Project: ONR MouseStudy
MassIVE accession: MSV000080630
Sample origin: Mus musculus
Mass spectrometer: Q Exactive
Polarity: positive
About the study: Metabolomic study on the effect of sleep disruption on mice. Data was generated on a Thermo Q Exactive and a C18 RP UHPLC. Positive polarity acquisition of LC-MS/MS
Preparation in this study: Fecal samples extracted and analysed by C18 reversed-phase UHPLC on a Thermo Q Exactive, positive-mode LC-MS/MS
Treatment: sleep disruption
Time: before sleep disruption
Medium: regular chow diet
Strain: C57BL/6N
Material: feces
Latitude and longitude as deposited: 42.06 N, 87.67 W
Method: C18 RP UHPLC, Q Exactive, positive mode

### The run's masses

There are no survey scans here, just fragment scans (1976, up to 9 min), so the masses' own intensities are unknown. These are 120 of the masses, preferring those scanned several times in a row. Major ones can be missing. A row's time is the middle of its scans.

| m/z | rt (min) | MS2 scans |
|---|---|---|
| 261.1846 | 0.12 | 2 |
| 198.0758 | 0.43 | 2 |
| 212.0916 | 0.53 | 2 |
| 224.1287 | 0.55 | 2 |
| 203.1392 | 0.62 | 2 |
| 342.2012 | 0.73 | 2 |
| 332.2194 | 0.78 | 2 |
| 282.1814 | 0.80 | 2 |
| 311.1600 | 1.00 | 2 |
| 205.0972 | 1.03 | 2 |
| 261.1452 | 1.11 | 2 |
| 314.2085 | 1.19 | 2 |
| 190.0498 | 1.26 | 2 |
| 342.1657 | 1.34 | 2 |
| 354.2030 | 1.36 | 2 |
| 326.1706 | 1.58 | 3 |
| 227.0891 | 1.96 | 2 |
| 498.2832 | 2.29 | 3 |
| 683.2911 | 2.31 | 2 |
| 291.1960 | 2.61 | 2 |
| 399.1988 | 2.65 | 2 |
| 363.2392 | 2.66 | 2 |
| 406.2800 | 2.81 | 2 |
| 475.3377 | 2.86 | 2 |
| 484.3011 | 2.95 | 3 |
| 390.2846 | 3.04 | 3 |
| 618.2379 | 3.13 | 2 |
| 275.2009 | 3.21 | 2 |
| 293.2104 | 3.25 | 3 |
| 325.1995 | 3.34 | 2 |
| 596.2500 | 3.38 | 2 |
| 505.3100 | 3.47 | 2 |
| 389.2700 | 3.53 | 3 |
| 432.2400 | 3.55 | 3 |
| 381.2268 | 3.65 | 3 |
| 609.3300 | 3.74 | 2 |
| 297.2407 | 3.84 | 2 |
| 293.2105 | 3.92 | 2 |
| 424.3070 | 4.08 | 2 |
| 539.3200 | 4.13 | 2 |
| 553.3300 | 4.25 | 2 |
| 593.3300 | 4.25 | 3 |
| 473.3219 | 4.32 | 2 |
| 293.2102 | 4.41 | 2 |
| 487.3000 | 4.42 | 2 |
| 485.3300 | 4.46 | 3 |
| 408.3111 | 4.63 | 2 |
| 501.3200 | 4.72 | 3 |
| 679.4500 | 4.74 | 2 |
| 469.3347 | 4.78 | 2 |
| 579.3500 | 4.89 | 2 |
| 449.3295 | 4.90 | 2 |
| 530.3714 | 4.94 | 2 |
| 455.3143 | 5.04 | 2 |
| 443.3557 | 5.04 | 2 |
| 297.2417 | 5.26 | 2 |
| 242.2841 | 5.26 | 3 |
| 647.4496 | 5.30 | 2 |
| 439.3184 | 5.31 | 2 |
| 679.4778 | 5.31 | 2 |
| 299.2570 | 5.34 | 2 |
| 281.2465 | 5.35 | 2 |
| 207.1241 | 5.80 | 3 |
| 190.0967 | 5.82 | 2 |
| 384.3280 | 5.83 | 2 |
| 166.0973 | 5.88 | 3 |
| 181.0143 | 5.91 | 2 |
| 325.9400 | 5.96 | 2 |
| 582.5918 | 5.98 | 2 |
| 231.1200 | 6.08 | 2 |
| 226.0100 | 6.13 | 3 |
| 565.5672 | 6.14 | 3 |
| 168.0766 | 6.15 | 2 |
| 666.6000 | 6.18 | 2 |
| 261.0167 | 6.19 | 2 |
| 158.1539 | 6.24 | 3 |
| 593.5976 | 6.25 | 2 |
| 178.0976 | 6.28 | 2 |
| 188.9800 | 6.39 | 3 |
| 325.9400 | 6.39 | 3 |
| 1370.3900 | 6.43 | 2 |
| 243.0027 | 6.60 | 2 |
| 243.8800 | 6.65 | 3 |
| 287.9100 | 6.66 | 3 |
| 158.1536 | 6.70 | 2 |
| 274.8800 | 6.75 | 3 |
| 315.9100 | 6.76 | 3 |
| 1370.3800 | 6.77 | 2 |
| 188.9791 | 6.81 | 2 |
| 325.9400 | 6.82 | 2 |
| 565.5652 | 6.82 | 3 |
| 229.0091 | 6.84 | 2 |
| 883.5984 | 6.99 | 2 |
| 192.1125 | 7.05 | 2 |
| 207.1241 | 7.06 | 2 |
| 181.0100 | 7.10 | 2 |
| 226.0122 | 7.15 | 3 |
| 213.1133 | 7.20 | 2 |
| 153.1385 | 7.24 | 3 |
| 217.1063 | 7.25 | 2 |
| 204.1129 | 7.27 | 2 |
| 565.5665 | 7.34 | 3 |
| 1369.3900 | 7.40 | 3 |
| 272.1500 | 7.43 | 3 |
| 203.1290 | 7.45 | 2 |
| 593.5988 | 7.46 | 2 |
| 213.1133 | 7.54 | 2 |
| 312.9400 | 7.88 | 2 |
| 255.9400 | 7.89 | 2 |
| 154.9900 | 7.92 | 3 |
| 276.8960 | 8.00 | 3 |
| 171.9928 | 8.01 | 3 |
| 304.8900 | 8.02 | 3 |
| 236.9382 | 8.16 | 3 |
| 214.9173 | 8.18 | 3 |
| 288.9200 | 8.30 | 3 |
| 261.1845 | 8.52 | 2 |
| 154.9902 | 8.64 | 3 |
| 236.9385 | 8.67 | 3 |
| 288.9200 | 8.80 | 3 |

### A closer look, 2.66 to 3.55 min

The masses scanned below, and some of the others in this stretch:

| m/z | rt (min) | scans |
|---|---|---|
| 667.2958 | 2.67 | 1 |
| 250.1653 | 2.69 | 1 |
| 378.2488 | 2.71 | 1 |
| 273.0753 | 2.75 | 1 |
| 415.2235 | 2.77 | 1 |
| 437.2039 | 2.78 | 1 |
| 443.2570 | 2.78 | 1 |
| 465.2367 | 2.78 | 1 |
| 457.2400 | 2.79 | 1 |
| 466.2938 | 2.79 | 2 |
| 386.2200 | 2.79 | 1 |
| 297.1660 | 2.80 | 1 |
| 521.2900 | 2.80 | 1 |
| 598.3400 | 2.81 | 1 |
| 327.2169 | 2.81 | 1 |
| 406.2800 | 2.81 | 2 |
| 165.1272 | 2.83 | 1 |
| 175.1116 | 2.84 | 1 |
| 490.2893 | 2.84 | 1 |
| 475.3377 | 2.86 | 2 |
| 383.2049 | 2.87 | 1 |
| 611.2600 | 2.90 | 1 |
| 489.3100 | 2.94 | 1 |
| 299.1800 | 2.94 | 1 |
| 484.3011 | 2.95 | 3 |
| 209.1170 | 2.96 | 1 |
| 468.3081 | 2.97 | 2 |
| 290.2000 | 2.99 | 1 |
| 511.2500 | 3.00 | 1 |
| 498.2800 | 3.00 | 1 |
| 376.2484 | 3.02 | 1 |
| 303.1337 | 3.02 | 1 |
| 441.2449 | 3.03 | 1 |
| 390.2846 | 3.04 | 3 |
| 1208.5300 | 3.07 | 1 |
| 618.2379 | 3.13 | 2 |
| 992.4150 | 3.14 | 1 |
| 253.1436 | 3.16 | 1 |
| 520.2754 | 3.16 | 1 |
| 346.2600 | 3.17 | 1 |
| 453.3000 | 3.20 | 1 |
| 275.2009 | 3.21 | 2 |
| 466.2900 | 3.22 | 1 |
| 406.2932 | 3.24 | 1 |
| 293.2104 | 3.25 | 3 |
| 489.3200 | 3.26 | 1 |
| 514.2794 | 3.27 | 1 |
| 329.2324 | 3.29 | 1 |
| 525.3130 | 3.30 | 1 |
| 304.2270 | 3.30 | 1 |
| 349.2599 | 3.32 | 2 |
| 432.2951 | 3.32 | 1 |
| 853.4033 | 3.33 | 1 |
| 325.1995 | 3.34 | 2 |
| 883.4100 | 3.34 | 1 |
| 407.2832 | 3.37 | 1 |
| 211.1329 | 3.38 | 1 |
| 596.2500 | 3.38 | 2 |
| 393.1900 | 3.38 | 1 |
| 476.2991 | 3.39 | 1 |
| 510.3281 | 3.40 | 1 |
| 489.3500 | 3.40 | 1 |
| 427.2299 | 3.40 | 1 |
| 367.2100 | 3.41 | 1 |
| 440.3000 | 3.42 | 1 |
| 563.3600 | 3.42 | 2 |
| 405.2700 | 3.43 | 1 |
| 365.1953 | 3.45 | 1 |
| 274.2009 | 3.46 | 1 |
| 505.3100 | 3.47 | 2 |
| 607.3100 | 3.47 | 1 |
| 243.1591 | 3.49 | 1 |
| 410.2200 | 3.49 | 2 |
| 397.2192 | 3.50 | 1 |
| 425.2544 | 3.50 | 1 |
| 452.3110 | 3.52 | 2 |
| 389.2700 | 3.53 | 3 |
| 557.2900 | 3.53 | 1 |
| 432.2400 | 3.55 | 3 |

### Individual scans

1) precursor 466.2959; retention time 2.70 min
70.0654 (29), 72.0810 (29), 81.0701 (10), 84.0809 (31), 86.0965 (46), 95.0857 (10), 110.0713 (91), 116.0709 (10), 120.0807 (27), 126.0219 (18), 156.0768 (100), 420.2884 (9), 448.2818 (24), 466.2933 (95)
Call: By mass alone: 120.0807 C8H10N+, 116.0709 C5H10NO2+, 95.0857 C7H11+, 86.0965 C5H12N+, 84.0809 C5H10N+, 81.0701 C6H9+, 72.0810 C4H10N+, 70.0654 C4H8N+.

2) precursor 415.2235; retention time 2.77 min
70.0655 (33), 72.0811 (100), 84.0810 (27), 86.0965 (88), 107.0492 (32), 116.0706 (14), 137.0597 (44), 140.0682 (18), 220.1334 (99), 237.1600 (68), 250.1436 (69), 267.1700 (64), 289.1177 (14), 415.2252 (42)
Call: Likely formula C23H30N2O5 ([M+H]+, ion C23H31N2O5+). (p = 0.81).
Fragment ions:
  415.2252 = C23H31N2O5+ (precursor)
  289.1177 = C15H17N2O4+
  267.1700 = C14H23N2O3+
  250.1436 = C14H20NO3+
  237.1600 = C13H21N2O2+
  220.1334 = C13H18NO2+
  137.0597 = C8H9O2+
  116.0706 = C5H10NO2+
  107.0492 = C7H7O+
  86.0965 = C5H12N+
  84.0810 = C5H10N+
  72.0811 = C4H10N+
  70.0655 = C4H8N+
Chance of each structure for C23H30N2O5 [M+H]+:
  COc1cc(CCC(=O)NCCCCNC(=O)CCc2ccc(O)cc2)ccc1O (in silico), p=0.14
  something else, p=0.86

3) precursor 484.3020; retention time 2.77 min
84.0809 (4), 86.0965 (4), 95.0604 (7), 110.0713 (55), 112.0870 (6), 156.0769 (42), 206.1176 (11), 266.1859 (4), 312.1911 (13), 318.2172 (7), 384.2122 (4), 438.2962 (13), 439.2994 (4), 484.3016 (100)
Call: Tentative composition C24H42N3O7+. (p = 0.54).
Fragment ions:
  484.3016 = C24H42N3O7+ (precursor)
  438.2962 = C23H40N3O5+
  384.2122 = C18H30N3O6+
  318.2172 = C18H28N3O2+
  312.1911 = C15H26N3O4+
  266.1859 = C14H24N3O2+
  206.1176 = C12H16NO2+
  156.0769 = C6H10N3O2+
  112.0870 = C5H10N3+
  110.0713 = C5H8N3+
  95.0604 = C5H7N2+
  86.0965 = C5H12N+
  84.0809 = C5H10N+

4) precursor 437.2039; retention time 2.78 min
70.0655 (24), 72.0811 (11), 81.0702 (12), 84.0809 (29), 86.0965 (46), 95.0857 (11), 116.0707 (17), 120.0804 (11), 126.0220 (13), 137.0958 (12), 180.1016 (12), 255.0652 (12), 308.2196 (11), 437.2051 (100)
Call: Elutes with scan 2, and the two masses fit one molecule, C23H30N2O5, as [M+H]+ there and [M+Na]+ here. That would make the ion C23H30N2NaO5+.
Fragment ions:
  437.2051 = C23H30N2NaO5+ (precursor)
  255.0652 = C15H11O4+
  180.1016 = C10H14NO2+
  137.0958 = C9H13O+
  120.0804 = C8H10N+
  116.0707 = C5H10NO2+
  95.0857 = C7H11+
  86.0965 = C5H12N+
  84.0809 = C5H10N+
  81.0702 = C6H9+
  72.0811 = C4H10N+
  70.0655 = C4H8N+

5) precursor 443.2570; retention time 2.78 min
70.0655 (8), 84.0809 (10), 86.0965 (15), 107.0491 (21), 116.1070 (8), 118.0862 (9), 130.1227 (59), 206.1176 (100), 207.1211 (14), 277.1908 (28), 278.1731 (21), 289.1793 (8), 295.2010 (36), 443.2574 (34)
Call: Tentative composition C25H35N2O5+. A better scan would help confirm this. (p = 0.56).
Fragment ions:
  443.2574 = C25H35N2O5+ (precursor)
  295.2010 = C16H27N2O3+
  289.1793 = C18H25O3+
  278.1731 = C16H24NO3+
  277.1908 = C16H25N2O2+
  206.1176 = C12H16NO2+
  130.1227 = C7H16NO+
  118.0862 = C5H12NO2+
  116.1070 = C6H14NO+
  107.0491 = C7H7O+
  86.0965 = C5H12N+
  84.0809 = C5H10N+
  70.0655 = C4H8N+
Chance of each structure for C25H34N2O5 [M+H]+:
  O=C(CCc1ccc(O)cc1)NCCCN(CCCCO)C(=O)CCc1ccc(O)cc1 (in silico), p=0.10
  something else, p=0.90

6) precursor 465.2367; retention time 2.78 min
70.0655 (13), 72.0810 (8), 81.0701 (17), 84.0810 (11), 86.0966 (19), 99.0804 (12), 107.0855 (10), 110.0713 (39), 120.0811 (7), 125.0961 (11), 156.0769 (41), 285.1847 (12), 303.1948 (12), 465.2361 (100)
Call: Tentative composition C25H34N2NaO5+. Another ion of the same compound would help confirm this. (p = 0.67).
Fragment ions:
  465.2361 = C25H34N2NaO5+ (precursor)
  285.1847 = C19H25O2+
  125.0961 = C8H13O+
  120.0811 = C8H10N+
  107.0855 = C8H11+
  99.0804 = C6H11O+
  86.0966 = C5H12N+
  84.0810 = C5H10N+
  81.0701 = C6H9+
  72.0810 = C4H10N+
  70.0655 = C4H8N+

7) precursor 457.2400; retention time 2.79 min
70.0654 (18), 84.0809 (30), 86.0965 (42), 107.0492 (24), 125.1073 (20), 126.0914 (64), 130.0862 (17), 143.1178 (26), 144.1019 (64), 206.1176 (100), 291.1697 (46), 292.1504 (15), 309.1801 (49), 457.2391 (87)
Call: By mass alone: 125.1073 C7H13N2+, 86.0965 C5H12N+, 84.0809 C5H10N+, 70.0654 C4H8N+.

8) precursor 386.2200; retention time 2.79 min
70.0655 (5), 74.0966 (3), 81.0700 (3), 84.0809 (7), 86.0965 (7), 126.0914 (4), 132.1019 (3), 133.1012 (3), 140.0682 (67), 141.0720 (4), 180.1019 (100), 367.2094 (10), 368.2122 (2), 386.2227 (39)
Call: By mass alone: 86.0965 C5H12N+, 84.0809 C5H10N+.

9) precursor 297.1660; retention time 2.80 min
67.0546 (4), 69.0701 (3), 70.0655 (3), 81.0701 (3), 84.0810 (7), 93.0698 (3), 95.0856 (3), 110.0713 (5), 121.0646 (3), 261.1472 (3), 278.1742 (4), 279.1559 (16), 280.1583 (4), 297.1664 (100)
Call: Candidate ion formulas, none certain: C11H25N2O7+, score 0.24. Precursor loses H2O to 279.1559. By mass alone: 95.0856 C7H11+, 93.0698 C7H9+, 84.0810 C5H10N+, 81.0701 C6H9+, 70.0655 C4H8N+, 69.0701 C5H9+, 67.0546 C5H7+.

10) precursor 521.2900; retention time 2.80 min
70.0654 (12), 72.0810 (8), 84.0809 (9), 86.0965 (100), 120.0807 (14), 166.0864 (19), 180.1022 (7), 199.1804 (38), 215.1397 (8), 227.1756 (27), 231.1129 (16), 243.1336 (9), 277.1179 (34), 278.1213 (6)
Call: By mass alone: 120.0807 C8H10N+, 86.0965 C5H12N+, 84.0809 C5H10N+, 72.0810 C4H10N+, 70.0654 C4H8N+.

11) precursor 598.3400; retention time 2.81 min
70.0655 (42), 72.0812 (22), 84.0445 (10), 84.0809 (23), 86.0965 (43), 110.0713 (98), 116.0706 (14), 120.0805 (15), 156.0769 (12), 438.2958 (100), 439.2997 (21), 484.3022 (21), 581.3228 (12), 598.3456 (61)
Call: By mass alone: 120.0805 C8H10N+, 116.0706 C5H10NO2+, 86.0965 C5H12N+, 84.0809 C5H10N+, 84.0445 C4H6NO+, 72.0812 C4H10N+, 70.0655 C4H8N+.

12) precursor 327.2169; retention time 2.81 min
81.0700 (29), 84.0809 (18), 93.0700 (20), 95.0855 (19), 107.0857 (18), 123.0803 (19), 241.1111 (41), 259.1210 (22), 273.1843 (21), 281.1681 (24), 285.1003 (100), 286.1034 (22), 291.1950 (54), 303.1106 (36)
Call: Precursor loses 2 H2O to 291.1950, 3 H2O to 273.1843. By mass alone: 107.0857 C8H11+, 95.0855 C7H11+, 93.0700 C7H9+, 84.0809 C5H10N+, 81.0700 C6H9+.

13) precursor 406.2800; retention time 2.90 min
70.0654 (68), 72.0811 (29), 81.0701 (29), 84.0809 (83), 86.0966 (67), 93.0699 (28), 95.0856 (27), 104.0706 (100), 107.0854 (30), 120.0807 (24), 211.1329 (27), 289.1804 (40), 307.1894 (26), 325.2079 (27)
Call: Candidate ion formulas, none certain: C20H40NO7+, score 0.68. Under C20H40NO7+: assigned ions: 307.1894 C18H27O4+, 289.1804 C18H25O3+, 211.1329 C12H19O3+, 107.0854 C8H11+, 95.0856 C7H11+, 93.0699 C7H9+, 81.0701 C6H9+.

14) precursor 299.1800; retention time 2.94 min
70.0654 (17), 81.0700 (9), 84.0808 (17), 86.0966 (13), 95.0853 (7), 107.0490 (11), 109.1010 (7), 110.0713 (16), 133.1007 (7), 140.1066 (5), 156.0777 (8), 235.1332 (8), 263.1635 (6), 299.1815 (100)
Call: By mass alone: 109.1010 C8H13+, 95.0853 C7H11+, 86.0966 C5H12N+, 84.0808 C5H10N+, 81.0700 C6H9+, 70.0654 C4H8N+.

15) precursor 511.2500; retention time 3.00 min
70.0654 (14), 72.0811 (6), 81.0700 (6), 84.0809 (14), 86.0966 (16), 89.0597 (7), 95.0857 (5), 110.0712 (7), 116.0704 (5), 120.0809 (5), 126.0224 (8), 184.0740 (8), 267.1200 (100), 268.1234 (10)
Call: By mass alone: 116.0704 C5H10NO2+, 95.0857 C7H11+, 89.0597 C4H9O2+, 86.0966 C5H12N+, 84.0809 C5H10N+, 81.0700 C6H9+, 72.0811 C4H10N+, 70.0654 C4H8N+.

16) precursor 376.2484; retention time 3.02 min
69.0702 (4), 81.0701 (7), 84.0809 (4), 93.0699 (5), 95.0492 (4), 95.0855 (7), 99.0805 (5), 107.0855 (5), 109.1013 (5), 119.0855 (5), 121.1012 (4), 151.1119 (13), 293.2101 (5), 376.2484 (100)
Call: Candidate ion formulas, none certain: C22H34NO4+, score 0.83. Under C22H34NO4+: fragments: 293.2101 C18H29O3+, 151.1119 C10H15O+, 119.0855 C9H11+, 109.1013 C8H13+, 107.0855 C8H11+, 99.0805 C6H11O+, 95.0855 C7H11+, 95.0492 C6H7O+, 93.0699 C7H9+, 84.0809 C5H10N+, 81.0701 C6H9+, 69.0702 C5H9+.

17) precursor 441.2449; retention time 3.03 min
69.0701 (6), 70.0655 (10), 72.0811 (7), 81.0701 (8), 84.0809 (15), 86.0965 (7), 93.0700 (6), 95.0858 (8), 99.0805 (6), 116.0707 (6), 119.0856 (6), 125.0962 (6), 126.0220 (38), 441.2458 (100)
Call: By mass alone: 119.0856 C9H11+, 116.0707 C5H10NO2+, 95.0858 C7H11+, 93.0700 C7H9+, 86.0965 C5H12N+, 84.0809 C5H10N+, 81.0701 C6H9+, 72.0811 C4H10N+, 70.0655 C4H8N+, 69.0701 C5H9+.

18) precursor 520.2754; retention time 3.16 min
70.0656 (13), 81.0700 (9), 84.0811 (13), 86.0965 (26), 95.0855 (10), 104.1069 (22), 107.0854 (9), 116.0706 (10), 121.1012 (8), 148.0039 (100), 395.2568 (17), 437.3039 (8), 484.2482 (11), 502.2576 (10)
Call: By mass alone: 116.0706 C5H10NO2+, 107.0854 C8H11+, 104.1069 C5H14NO+, 95.0855 C7H11+, 86.0965 C5H12N+, 84.0811 C5H10N+, 81.0700 C6H9+, 70.0656 C4H8N+.

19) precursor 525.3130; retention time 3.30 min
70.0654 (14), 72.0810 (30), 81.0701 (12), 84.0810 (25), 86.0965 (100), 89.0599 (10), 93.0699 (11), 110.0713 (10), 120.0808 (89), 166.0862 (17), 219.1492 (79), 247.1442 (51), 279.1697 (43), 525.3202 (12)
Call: By mass alone: 120.0808 C8H10N+, 93.0699 C7H9+, 89.0599 C4H9O2+, 86.0965 C5H12N+, 84.0810 C5H10N+, 81.0701 C6H9+, 72.0810 C4H10N+, 70.0654 C4H8N+.

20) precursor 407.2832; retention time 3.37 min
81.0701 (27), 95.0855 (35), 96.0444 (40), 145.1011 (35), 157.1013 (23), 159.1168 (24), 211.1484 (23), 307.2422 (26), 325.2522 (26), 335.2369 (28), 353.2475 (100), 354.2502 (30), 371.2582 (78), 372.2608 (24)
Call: By mass alone: 159.1168 C12H15+, 157.1013 C12H13+, 145.1011 C11H13+, 95.0855 C7H11+, 81.0701 C6H9+.

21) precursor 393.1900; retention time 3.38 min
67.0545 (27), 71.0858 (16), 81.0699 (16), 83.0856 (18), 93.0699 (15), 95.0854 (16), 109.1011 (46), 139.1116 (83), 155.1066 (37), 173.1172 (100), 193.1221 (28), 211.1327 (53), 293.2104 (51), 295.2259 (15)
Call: Candidate ion formulas, none certain: C21H29O7+, score 0.62. If right, neutral C21H28O7, [M+H]+. Under C21H29O7+: peaks explained: 293.2104 C18H29O3+, 211.1327 C12H19O3+, 193.1221 C12H17O2+, 173.1172 C9H17O3+, 155.1066 C9H15O2+, 139.1116 C9H15O+, 109.1011 C8H13+, 95.0854 C7H11+, 93.0699 C7H9+, 83.0856 C6H11+, 81.0699 C6H9+, 71.0858 C5H11+, 67.0545 C5H7+.

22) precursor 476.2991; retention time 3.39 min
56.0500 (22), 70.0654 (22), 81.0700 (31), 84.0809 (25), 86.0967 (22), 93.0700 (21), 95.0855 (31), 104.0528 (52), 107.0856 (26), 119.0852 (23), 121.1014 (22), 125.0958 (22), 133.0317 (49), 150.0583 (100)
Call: By mass alone: 119.0852 C9H11+, 107.0856 C8H11+, 95.0855 C7H11+, 93.0700 C7H9+, 86.0967 C5H12N+, 84.0809 C5H10N+, 81.0700 C6H9+, 70.0654 C4H8N+, 56.0500 C3H6N+.

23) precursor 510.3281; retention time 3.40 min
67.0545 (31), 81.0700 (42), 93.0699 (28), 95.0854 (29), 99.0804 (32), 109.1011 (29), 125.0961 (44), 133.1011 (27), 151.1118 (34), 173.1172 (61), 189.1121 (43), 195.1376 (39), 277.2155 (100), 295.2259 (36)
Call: Likely formula C24H44O10 ([M+NH4]+, ion C24H48NO10+). (p = 0.89).
Fragment ions:
  277.2155 = C18H29O2+
  195.1376 = C12H19O2+
  189.1121 = C9H17O4+
  173.1172 = C9H17O3+
  151.1118 = C10H15O+
  125.0961 = C8H13O+
  109.1011 = C8H13+
  99.0804 = C6H11O+
  95.0854 = C7H11+
  93.0699 = C7H9+
  81.0700 = C6H9+
  67.0545 = C5H7+

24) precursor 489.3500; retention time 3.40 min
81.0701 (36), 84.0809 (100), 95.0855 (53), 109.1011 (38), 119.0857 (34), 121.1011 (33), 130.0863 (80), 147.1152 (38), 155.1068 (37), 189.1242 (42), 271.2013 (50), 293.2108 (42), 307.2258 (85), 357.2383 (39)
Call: By mass alone: 119.0857 C9H11+, 109.1011 C8H13+, 95.0855 C7H11+, 84.0809 C5H10N+, 81.0701 C6H9+.

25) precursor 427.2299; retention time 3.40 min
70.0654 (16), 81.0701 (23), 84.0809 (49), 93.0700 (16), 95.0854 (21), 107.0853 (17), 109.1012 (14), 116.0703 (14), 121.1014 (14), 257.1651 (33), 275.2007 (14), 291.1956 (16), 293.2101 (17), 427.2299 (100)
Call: By mass alone: 116.0703 C5H10NO2+, 109.1012 C8H13+, 107.0853 C8H11+, 95.0854 C7H11+, 93.0700 C7H9+, 84.0809 C5H10N+, 81.0701 C6H9+, 70.0654 C4H8N+.

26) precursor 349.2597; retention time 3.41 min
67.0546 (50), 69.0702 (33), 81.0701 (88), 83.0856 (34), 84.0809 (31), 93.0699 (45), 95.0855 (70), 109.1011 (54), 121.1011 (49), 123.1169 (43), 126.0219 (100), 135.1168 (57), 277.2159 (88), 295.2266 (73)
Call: Precursor loses 3 H2O to 295.2266. By mass alone: 135.1168 C10H15+, 123.1169 C9H15+, 109.1011 C8H13+, 95.0855 C7H11+, 93.0699 C7H9+, 84.0809 C5H10N+, 83.0856 C6H11+, 81.0701 C6H9+, 69.0702 C5H9+, 67.0546 C5H7+.

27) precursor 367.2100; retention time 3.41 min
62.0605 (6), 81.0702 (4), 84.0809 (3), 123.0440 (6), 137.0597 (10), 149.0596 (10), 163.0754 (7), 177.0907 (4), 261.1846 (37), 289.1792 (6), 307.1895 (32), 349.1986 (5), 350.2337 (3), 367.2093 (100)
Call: Tentative composition C20H31O6+. The call may need more than this one scan. (p = 0.67).
Fragment ions:
  367.2093 = C20H31O6+ (precursor)
  349.1986 = C20H29O5+
  307.1895 = C18H27O4+
  289.1792 = C18H25O3+
  261.1846 = C17H25O2+
  177.0907 = C11H13O2+
  163.0754 = C10H11O2+
  149.0596 = C9H9O2+
  137.0597 = C8H9O2+
  123.0440 = C7H7O2+
  81.0702 = C6H9+

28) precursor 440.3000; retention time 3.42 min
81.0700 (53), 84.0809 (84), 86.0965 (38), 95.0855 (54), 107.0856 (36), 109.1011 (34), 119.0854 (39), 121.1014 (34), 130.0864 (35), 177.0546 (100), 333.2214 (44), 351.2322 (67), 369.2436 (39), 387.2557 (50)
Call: Ion formula C24H42NO6+; adduct and structure open. A better scan would help confirm this. (p = 0.96).
Fragment ions:
  387.2557 = C24H35O4+
  369.2436 = C24H33O3+
  351.2322 = C24H31O2+
  177.0546 = C10H9O3+
  119.0854 = C9H11+
  109.1011 = C8H13+
  107.0856 = C8H11+
  95.0855 = C7H11+
  81.0700 = C6H9+

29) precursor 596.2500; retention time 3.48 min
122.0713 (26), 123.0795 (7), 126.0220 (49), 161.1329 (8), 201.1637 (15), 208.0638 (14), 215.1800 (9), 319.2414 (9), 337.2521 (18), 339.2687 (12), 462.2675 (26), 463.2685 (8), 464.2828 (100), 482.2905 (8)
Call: Tentatively 3-Sulfocholyltaurine, CC(CCC(=O)NCCS(=O)(=O)O)C1CCC2C3C(O)CC4CC(OS(=O)(=O)O)CCC4(C)C3CC(O)C12C or a related isomer (C26H45NO10S2, [M+H]+). (p = 0.52). Likely class: Steroids and steroid derivatives.
Fragment ions:
  464.2828 = C22H42NO9+
  339.2687 = C24H35O+
  337.2521 = C24H33O+
  319.2414 = C24H31+
  215.1800 = C16H23+
  208.0638 = C7H14NO4S+
  201.1637 = C15H21+
  161.1329 = C12H17+
  126.0220 = C2H8NO3S+
  123.0795 = C8H11O+
Chance of each structure for C26H45NO10S2 [M+H]+:
  3-Sulfocholyltaurine, CC(CCC(=O)NCCS(=O)(=O)O)C1CCC2C3C(O)CC4CC(OS(=O)(=O)O)CCC4(C)C3CC(O)C12C, p=0.15
  CC(CCC(=O)NCCS(=O)(=O)O)C1CCC2C3C(OS(=O)(=O)O)CC4CC(O)CCC4(C)C3CC(O)C12C, p=0.09
  CC(CCC(=O)NCCS(=O)(=O)O)C1CCC2C3C(OS(=O)(=O)O)C(O)C4CC(O)CCC4(C)C3CCC12C, p=0.05
  something else, p=0.71

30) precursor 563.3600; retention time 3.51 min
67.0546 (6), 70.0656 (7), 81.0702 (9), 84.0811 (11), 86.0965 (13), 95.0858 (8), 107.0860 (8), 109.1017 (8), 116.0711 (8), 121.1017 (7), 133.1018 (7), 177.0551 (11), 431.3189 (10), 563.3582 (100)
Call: Precursor loses C5H8O4 to 431.3189. By mass alone: 116.0711 C5H10NO2+, 109.1017 C8H13+, 107.0860 C8H11+, 95.0858 C7H11+, 86.0965 C5H12N+, 84.0811 C5H10N+, 81.0702 C6H9+, 70.0656 C4H8N+, 67.0546 C5H7+.

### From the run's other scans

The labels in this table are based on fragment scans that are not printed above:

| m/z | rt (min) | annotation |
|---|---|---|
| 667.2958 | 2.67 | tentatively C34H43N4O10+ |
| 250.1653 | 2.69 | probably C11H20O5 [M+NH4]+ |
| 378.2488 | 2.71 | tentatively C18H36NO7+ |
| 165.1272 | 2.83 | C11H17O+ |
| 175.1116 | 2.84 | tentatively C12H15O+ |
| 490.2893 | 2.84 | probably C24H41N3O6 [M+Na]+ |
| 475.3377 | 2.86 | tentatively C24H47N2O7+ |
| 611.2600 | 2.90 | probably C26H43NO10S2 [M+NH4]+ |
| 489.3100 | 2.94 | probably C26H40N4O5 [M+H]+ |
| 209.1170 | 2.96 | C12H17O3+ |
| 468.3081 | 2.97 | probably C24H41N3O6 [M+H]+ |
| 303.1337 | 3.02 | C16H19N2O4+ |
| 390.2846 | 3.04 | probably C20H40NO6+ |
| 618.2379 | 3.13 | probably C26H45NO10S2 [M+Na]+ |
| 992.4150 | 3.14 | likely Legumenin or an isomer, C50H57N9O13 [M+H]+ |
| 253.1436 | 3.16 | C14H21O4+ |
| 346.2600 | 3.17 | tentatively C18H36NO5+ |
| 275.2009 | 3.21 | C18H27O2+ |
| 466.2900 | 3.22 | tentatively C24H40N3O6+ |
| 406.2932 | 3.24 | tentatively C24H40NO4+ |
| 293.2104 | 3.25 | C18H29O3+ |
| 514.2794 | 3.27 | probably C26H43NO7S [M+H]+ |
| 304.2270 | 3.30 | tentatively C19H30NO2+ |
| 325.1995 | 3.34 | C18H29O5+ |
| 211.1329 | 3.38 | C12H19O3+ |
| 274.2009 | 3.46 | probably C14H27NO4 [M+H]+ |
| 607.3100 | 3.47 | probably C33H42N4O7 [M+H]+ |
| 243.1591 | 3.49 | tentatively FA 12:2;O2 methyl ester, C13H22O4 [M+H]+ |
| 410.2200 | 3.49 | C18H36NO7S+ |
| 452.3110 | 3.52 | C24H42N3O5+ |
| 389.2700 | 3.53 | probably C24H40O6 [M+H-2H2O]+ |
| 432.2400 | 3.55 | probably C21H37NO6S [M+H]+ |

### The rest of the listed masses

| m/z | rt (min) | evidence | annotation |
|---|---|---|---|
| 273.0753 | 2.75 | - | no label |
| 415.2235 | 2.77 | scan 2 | probably C23H30N2O5 [M+H]+ |
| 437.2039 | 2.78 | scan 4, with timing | probably [M+Na]+ of the molecule that gives 415.2235 (C23H30N2O5) |
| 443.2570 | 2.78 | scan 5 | tentatively C25H35N2O5+ |
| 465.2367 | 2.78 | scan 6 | tentatively C25H34N2NaO5+ |
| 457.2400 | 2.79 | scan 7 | no label |
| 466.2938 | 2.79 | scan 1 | no label |
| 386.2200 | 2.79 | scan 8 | no label |
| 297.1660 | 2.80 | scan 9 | no label |
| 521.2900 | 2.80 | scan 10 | no label |
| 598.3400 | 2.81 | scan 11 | no label |
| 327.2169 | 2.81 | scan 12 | no label |
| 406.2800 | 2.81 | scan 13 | no label |
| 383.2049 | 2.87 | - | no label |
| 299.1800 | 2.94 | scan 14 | no label |
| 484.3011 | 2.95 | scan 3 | tentatively C24H42N3O7+ |
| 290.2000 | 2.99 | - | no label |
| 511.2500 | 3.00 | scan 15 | no label |
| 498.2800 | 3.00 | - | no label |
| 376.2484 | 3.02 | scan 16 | no label |
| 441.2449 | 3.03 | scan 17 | no label |
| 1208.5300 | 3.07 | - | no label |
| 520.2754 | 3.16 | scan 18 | no label |
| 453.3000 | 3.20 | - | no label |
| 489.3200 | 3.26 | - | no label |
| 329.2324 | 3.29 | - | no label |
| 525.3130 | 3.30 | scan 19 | no label |
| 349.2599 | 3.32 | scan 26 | no label |
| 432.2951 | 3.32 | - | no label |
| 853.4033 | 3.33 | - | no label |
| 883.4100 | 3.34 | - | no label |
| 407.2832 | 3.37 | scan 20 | no label |
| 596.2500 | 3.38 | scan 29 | tentatively 3-Sulfocholyltaurine or an isomer, C26H45NO10S2 [M+H]+ |
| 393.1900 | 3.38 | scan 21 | no label |
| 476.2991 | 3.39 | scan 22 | no label |
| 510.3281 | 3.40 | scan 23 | probably C24H44O10 [M+NH4]+ |
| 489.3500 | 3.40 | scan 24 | no label |
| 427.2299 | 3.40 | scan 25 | no label |
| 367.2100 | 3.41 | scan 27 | tentatively C20H31O6+ |
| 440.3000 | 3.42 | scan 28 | probably C24H42NO6+ |
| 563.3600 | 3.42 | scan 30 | no label |
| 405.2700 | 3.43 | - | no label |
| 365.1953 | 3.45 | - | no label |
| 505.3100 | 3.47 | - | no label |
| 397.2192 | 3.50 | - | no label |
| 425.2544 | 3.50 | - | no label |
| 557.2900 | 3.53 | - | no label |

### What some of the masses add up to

- At 2.77 min, 2 masses probably come from one molecule, C23H30N2O5: 415.2235 [M+H]+ and 437.2039 [M+Na]+.